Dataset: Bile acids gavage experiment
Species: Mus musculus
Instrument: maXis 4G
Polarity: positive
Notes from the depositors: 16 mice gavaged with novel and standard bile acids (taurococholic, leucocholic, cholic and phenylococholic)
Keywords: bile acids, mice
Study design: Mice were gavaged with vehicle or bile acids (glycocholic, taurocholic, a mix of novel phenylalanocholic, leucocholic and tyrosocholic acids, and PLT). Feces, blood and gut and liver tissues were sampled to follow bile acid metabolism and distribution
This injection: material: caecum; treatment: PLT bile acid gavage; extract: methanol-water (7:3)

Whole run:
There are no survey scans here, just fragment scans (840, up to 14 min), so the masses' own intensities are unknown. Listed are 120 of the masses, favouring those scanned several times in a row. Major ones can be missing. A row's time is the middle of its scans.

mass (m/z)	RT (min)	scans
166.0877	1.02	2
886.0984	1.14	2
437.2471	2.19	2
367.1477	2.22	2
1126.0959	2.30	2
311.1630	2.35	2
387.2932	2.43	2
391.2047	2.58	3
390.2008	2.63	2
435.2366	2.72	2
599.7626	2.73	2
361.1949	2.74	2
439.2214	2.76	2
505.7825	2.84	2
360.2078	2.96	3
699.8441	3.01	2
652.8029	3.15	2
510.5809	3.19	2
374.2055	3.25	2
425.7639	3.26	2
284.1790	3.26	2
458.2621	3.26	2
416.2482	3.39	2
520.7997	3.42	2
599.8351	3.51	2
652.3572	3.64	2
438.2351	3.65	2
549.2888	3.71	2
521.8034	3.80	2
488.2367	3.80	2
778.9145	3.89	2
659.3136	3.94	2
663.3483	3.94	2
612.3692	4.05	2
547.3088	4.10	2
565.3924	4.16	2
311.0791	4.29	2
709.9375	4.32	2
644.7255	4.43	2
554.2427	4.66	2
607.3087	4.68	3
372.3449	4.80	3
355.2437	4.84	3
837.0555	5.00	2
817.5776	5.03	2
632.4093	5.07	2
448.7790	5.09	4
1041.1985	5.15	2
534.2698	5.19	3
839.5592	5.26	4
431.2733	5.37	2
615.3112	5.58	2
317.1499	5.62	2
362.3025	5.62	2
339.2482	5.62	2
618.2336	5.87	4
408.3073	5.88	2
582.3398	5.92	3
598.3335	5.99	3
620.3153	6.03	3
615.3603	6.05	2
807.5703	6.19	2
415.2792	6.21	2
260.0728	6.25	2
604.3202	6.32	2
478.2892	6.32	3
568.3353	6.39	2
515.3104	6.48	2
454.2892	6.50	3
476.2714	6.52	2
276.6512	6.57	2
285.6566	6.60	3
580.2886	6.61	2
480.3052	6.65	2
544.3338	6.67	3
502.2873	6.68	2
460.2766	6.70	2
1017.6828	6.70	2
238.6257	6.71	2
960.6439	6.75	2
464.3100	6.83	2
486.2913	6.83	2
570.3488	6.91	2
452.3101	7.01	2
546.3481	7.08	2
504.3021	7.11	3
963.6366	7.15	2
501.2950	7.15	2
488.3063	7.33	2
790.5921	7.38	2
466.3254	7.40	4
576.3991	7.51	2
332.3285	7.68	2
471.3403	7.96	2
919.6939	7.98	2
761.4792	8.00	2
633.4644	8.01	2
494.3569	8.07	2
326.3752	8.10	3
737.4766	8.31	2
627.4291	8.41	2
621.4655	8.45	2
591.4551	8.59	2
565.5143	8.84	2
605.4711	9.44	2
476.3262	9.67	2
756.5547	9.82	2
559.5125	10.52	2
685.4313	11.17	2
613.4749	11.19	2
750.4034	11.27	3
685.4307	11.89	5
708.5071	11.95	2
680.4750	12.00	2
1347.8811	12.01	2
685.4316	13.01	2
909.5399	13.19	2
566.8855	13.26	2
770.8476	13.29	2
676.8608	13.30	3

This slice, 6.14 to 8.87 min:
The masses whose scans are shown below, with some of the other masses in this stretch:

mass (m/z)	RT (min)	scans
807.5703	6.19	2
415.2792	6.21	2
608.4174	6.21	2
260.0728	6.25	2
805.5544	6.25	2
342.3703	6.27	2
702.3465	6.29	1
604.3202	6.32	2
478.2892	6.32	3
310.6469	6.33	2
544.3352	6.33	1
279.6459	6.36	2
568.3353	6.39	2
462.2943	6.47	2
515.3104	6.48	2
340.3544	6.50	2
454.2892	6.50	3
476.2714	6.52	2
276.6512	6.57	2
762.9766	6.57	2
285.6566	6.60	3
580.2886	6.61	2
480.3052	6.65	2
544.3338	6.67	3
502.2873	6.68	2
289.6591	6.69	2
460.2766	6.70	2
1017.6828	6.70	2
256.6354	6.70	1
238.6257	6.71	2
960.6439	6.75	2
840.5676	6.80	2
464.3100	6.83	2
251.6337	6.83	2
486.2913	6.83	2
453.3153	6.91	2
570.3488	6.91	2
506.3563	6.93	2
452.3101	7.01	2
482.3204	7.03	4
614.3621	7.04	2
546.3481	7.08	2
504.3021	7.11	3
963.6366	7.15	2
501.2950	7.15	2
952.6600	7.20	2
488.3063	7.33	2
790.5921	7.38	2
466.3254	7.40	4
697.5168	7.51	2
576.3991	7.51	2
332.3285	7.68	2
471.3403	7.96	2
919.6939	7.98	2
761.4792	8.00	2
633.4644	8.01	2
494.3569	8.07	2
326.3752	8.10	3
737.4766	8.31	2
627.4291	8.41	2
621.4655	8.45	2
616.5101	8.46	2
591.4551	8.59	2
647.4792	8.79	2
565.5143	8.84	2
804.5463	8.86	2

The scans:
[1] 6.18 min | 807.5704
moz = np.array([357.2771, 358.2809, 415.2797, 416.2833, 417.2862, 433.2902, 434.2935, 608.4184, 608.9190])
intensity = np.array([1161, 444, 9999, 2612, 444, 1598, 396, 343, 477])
The ion is C48H80NaO8+. This scan alone may not settle the call.

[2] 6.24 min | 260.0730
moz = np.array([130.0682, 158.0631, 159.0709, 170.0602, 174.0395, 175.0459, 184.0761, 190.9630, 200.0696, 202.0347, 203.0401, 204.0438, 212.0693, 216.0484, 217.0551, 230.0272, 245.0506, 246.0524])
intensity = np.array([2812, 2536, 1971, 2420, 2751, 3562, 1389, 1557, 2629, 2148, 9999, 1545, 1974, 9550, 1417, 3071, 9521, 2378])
Assigned product ions: 230.0272 C12H8NO2S+, 216.0484 C12H10NOS+, 184.0761 C12H10NO+, 170.0602 C11H8NO+. Likely formula C14H13NO2S ([M+H]+, ion C14H14NO2S+).

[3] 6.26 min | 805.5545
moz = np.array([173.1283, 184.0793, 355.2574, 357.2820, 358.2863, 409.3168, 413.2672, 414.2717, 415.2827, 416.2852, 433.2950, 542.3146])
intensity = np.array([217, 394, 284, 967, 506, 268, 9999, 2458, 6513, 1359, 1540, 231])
[M+Na]+ of C48H78O8; a weak lead is CC(CCC(=O)O)C1CCC2C3C(O)CC4CC(OC(=O)CCC(C)C5CCC6C7C(O)CC8CC(O)CCC8(C)C7CC(O)C56C)CCC4(C)C3CCC12C or something close to it. This ion alone may not settle the call.

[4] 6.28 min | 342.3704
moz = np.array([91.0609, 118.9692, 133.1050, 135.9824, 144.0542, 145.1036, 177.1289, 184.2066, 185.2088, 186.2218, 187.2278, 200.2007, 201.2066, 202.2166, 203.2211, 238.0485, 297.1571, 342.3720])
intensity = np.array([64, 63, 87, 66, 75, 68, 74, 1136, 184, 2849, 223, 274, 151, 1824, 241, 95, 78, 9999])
Tentative composition C22H48NO+. This scan alone may not settle the call.

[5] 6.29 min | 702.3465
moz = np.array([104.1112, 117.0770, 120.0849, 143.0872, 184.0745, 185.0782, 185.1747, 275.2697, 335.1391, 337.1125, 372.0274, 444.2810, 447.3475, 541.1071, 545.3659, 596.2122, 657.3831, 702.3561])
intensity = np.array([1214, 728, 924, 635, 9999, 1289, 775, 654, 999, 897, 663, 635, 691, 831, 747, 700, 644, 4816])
Peaks explained: 275.2697 C15H35N2O2+, 143.0872 C8H12FO+, 120.0849 C5H14NS+. Ion C34H47F3N9O2S+; neutral C34H46F3N9O2S, RDBE 15; structure open.

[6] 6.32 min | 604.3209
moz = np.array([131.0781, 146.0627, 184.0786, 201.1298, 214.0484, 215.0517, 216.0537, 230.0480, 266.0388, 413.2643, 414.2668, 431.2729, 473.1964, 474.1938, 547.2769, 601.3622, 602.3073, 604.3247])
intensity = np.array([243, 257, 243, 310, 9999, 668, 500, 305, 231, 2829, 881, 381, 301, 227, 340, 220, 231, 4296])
Likely formula C34H47NO7 ([M+Na]+, ion C34H47NNaO7+). This scan alone may not settle the call.
Possible structures for C34H47NO7 [M+Na]+ (probability): CC(CCC(=O)O)C1CCC2C3C(O)CC4CC(OC(=O)CC5C(=O)Nc6ccccc65)CCC4(C)C3CC(O)C12C (in silico) (12%) | other (88%)

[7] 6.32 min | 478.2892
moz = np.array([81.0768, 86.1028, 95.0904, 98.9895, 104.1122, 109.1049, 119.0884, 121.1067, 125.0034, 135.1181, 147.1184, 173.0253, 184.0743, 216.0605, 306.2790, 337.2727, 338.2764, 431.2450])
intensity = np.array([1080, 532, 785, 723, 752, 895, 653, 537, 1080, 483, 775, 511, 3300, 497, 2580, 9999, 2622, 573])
Mass differences fit C2H8NO4P to 337.2727. Fragment formulas: 306.2790 C20H36NO+, 184.0743 C5H15NO4P+. The ion is C23H45NO7P+.

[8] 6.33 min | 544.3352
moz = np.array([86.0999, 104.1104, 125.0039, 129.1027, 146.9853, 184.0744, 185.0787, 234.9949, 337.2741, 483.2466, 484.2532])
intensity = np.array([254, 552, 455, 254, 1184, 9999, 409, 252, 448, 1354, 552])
Likely the lipid LPC 20:4 (C28H50NO7P, [M+H]+).

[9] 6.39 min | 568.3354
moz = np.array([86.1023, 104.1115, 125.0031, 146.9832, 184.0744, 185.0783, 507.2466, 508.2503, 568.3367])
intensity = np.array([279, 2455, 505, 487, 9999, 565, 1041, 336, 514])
A weak lead: LPC 22:6, C30H50NO7P, [M+H]+. This scan alone may not settle the call.

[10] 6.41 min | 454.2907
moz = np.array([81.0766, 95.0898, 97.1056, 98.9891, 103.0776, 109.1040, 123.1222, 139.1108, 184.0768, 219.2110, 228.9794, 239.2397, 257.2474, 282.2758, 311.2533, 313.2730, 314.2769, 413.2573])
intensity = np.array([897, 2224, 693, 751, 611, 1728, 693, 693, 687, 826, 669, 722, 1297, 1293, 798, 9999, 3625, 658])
Fragment formulas: 313.2730 C19H37O3+, 257.2474 C16H33O2+, 219.2110 C16H27+, 184.0768 C12H10NO+. Tentative composition C21H45NO7P+.

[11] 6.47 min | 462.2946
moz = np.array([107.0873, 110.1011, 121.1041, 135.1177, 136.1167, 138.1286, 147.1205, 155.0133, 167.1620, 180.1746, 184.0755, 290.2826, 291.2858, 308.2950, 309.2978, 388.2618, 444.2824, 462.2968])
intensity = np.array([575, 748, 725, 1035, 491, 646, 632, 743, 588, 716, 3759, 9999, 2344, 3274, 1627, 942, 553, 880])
Tentative composition C23H45NO6P+. This scan alone may not settle the call.

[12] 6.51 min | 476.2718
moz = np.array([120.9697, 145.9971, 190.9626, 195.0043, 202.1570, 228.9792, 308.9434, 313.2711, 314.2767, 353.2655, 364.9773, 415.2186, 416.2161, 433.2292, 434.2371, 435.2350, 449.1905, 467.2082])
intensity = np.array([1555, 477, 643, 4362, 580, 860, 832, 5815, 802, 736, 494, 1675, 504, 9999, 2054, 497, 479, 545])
Fragments: 416.2161 C18H36NNaO6P+, 353.2655 C19H38NaO4+. A weak lead: LPE 16:0, C21H44NO7P, [M+Na]+.

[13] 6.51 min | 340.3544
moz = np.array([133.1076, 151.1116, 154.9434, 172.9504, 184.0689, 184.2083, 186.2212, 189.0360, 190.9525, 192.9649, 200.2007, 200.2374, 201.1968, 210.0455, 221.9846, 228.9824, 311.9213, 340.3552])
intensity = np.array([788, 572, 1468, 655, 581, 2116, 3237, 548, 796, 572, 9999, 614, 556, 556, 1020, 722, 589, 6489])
Formula candidates: C22H46NO+ 0.34.

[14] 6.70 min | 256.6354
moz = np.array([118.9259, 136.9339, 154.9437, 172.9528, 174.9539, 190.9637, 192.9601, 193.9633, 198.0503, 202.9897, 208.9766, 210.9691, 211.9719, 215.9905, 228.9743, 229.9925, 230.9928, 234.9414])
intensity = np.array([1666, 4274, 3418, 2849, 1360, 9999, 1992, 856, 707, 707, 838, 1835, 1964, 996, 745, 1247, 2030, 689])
Reads as inorganic or metal-containing ion.

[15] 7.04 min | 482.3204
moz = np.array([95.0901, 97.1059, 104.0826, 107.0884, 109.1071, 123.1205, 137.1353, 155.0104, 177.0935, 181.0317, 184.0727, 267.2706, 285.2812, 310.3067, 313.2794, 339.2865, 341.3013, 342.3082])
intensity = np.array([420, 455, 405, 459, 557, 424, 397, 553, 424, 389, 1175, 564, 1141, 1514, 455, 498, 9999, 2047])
Tentative composition C23H49NO7P+. This ion alone may not settle the call.

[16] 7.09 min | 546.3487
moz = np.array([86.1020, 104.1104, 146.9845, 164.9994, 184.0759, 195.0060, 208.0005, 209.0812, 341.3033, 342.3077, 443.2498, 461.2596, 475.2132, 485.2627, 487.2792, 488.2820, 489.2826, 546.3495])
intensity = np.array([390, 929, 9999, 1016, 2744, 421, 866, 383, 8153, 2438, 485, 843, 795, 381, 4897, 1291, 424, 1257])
Mass differences fit C3H9N to 487.2792. Likely the lipid LPC 18:0 (C26H54NO7P, [M+Na]+). This scan alone may not settle the call.

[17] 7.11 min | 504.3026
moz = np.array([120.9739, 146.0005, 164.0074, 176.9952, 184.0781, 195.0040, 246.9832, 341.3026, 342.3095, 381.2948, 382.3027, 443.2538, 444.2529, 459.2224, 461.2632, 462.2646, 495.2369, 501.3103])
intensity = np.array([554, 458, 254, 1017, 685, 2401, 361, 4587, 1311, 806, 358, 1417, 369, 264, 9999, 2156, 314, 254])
A weak lead: LPE 18:0, C23H48NO7P, [M+Na]+. This scan alone may not settle the call.

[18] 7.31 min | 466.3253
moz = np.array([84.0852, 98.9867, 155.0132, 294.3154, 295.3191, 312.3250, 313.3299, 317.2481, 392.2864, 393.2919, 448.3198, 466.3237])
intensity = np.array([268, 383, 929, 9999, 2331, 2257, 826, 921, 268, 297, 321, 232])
The ion is C23H49NO6P+. This scan alone may not settle the call.

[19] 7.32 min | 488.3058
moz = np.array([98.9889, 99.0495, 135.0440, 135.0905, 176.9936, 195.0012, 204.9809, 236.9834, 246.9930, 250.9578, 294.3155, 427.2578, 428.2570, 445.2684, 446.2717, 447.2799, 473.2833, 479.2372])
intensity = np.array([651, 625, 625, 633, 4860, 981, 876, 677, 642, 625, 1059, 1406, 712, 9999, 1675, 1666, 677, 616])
A weak lead: LPE O-18:1, C23H48NO6P, [M+Na]+. This scan alone may not settle the call.

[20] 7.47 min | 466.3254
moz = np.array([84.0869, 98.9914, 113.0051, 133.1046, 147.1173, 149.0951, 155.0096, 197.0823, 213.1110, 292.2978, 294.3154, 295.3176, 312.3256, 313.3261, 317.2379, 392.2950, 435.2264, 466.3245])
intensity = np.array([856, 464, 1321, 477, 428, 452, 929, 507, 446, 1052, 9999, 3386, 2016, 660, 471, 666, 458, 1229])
Appears at about the same time as scan 19, and together they fit one molecule, C23H48NO6P, as [M+Na]+ there and [M+H]+ here. So this ion is probably C23H49NO6P+.

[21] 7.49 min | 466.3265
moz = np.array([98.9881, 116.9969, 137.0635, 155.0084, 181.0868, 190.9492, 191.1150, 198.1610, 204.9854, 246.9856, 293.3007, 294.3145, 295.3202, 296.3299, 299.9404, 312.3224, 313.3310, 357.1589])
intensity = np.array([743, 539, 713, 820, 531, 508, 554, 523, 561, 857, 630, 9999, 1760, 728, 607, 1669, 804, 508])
Elutes with scan 19, and the two masses fit one molecule, C23H48NO6P, as [M+Na]+ there and [M+H]+ here. That would make the ion C23H49NO6P+.

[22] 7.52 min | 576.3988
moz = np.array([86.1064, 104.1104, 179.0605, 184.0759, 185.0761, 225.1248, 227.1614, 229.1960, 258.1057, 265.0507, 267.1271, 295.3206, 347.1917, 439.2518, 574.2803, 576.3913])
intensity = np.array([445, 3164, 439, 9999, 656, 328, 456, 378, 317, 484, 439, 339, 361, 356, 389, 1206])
Likely the lipid LPC 22:2 or its isomer PC O-22:2 (C30H58NO7P, [M+H]+).

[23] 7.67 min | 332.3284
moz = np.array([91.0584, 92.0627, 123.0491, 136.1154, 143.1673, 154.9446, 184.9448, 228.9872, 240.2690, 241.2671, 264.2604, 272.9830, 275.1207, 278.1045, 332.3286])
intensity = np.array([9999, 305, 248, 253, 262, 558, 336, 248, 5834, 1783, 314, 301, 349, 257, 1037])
The ion is C23H42N+. This scan alone may not settle the call. Some main peaks are unassigned, so the spectrum may be mixed.

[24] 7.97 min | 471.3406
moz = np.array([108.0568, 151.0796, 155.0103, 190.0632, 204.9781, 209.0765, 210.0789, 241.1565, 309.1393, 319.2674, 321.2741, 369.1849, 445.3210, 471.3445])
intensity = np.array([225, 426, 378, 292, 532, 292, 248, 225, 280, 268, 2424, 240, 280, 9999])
Tentative composition C28H48NaO4+. This scan alone may not settle the call.

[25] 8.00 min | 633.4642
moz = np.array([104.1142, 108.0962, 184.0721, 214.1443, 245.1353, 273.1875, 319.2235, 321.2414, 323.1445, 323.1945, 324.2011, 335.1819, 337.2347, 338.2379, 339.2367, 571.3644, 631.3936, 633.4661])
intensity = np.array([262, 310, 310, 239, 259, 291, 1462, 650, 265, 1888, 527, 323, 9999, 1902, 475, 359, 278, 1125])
Fragment formulas: 337.2347 C18H34NaO4+, 321.2414 C18H34NaO3+, 319.2235 C18H32NaO3+. Tentative composition C36H66NaO7+.
Possible structures for C36H66O7 [M+Na]+ (probability): CCCCCC=CCC(O)C(O)CCCCCCCC(=O)OC(CCCCCCCC(=O)O)C(O)CC=CCCCCC (in silico) (6%) | CCCCCC=CCC(O)C(O)CCCCCCCC(=O)OC(CC=CCCCCC)C(O)CCCCCCCC(=O)O (in silico) (3%) | CCCCCCC(O)CC=CCCCCCCC(O)C(=O)OC(CCCCCCC=CCC(O)CCCCCC)C(=O)O (in silico) (3%) | other (88%)

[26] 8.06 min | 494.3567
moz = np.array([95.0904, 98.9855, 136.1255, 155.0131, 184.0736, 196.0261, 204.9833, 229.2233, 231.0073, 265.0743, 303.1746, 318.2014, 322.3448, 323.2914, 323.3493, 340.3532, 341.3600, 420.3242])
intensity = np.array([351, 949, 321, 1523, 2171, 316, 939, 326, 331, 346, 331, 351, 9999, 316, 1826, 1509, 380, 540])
The ion is C25H53NO6P+. This scan alone may not settle the call.

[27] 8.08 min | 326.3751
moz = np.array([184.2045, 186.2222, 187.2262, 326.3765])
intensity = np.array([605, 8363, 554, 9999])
Formula candidates: C22H48N+ 0.58.

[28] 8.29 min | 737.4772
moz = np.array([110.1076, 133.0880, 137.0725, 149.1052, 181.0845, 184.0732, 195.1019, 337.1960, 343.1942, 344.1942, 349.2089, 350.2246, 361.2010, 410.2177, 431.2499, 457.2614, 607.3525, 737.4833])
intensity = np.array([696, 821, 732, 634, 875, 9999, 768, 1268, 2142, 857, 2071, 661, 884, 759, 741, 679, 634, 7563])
Tentative composition C38H71N2NaO8P+. This ion alone may not settle the call.

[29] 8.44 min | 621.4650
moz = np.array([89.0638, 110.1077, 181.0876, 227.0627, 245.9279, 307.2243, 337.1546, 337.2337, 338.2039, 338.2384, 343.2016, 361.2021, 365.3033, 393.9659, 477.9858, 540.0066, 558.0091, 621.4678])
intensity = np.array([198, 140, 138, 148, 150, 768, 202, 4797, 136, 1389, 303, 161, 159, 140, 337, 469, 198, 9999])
Tentative composition C35H66NaO7+. This scan alone may not settle the call.

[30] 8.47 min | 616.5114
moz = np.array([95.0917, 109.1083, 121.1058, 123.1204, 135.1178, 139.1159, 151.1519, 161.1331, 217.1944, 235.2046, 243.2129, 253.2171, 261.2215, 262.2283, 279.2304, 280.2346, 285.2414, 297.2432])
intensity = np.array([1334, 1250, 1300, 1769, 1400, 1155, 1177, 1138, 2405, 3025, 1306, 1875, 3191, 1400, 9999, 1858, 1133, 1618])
Tentative composition C35H70NO7+. This scan alone may not settle the call.

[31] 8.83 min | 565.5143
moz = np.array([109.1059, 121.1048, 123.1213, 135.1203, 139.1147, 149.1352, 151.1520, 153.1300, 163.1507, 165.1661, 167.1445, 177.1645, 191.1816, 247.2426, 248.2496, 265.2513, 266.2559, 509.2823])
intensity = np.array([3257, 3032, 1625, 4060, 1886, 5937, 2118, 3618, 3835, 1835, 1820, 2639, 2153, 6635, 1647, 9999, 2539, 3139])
The ion is C36H69O4+. This scan alone may not settle the call. Some main peaks are unassigned, so the spectrum may be mixed.

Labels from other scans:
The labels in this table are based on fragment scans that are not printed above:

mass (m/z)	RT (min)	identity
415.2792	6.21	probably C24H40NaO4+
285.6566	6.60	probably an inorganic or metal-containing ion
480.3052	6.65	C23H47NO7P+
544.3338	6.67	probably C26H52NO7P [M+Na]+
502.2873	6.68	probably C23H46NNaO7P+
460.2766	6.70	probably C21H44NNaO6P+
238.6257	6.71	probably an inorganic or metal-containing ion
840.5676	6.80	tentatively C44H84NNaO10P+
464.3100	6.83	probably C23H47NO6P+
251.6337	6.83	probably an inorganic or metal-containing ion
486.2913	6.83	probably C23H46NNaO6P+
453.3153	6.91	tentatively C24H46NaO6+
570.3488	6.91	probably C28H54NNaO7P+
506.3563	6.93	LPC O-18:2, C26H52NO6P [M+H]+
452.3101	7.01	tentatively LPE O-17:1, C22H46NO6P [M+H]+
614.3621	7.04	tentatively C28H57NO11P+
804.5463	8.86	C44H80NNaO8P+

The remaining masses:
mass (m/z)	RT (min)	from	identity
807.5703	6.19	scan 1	probably C48H80NaO8+
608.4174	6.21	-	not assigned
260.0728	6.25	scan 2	probably C14H13NO2S [M+H]+
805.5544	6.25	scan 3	tentatively CC(CCC(=O)O)C1CCC2C3C(O)CC4CC(OC(=O)CCC(C)C5CCC6C7C(O)CC8CC(O)CCC8(C)C7CC(O)C56C)CCC4(C)C3CCC12C or an isomer, C48H78O8 [M+Na]+
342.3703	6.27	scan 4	tentatively C22H48NO+
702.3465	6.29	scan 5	C34H47F3N9O2S+
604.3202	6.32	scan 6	probably C34H47NO7 [M+Na]+
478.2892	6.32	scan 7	probably C23H45NO7P+
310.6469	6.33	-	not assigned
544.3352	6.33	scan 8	likely LPC 20:4, C28H50NO7P [M+H]+
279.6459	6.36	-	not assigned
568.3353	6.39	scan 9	tentatively LPC 22:6, C30H50NO7P [M+H]+
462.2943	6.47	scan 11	tentatively C23H45NO6P+
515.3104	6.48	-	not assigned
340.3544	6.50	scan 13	not assigned
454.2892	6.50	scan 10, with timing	probably [M+H]+ of the molecule that gives 476.2714 (tentatively LPE 16:0)
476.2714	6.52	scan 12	tentatively LPE 16:0, C21H44NO7P [M+Na]+
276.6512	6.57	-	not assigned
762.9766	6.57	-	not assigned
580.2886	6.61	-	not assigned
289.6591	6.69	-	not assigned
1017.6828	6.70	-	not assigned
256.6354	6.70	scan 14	probably an inorganic or metal-containing ion
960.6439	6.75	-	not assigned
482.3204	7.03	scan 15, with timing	probably [M+H]+ of the molecule that gives 504.3021 (tentatively LPE 18:0)
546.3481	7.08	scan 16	likely LPC 18:0, C26H54NO7P [M+Na]+
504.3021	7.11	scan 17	tentatively LPE 18:0, C23H48NO7P [M+Na]+
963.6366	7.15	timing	probably [2M+H]+ of the molecule that gives 504.3021 (tentatively LPE 18:0)
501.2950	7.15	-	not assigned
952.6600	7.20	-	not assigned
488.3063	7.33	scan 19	tentatively LPE O-18:1, C23H48NO6P [M+Na]+
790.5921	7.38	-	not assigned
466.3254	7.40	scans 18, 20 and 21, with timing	probably [M+H]+ of the molecule that gives 488.3063 (tentatively LPE O-18:1)
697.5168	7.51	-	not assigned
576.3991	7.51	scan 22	likely LPC 22:2 or its isomer PC O-22:2, C30H58NO7P [M+H]+
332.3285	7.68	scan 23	probably C23H42N+ (the spectrum may be mixed)
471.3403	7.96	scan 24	tentatively C28H48NaO4+
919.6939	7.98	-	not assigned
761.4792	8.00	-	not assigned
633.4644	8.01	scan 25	tentatively C36H66NaO7+
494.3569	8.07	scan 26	probably C25H53NO6P+
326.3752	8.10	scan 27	not assigned
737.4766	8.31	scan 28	tentatively C38H71N2NaO8P+
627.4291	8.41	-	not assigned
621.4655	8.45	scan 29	tentatively C35H66NaO7+
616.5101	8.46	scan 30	tentatively C35H70NO7+
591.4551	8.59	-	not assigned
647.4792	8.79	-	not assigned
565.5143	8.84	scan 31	probably C36H69O4+ (the spectrum may be mixed)

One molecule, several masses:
- At 6.52 min, 2 masses probably come from one molecule, tentatively LPE 16:0 (C21H44NO7P): 476.2714 [M+Na]+ and 454.2892 [M+H]+.
- At 7.11 min, 3 masses probably come from one molecule, tentatively LPE 18:0 (C23H48NO7P): 504.3021 [M+Na]+, 482.3204 [M+H]+ and 963.6366 [2M+H]+.
- At 7.33 min, 2 masses probably come from one molecule, tentatively LPE O-18:1 (C23H48NO6P): 488.3063 [M+Na]+ and 466.3254 [M+H]+.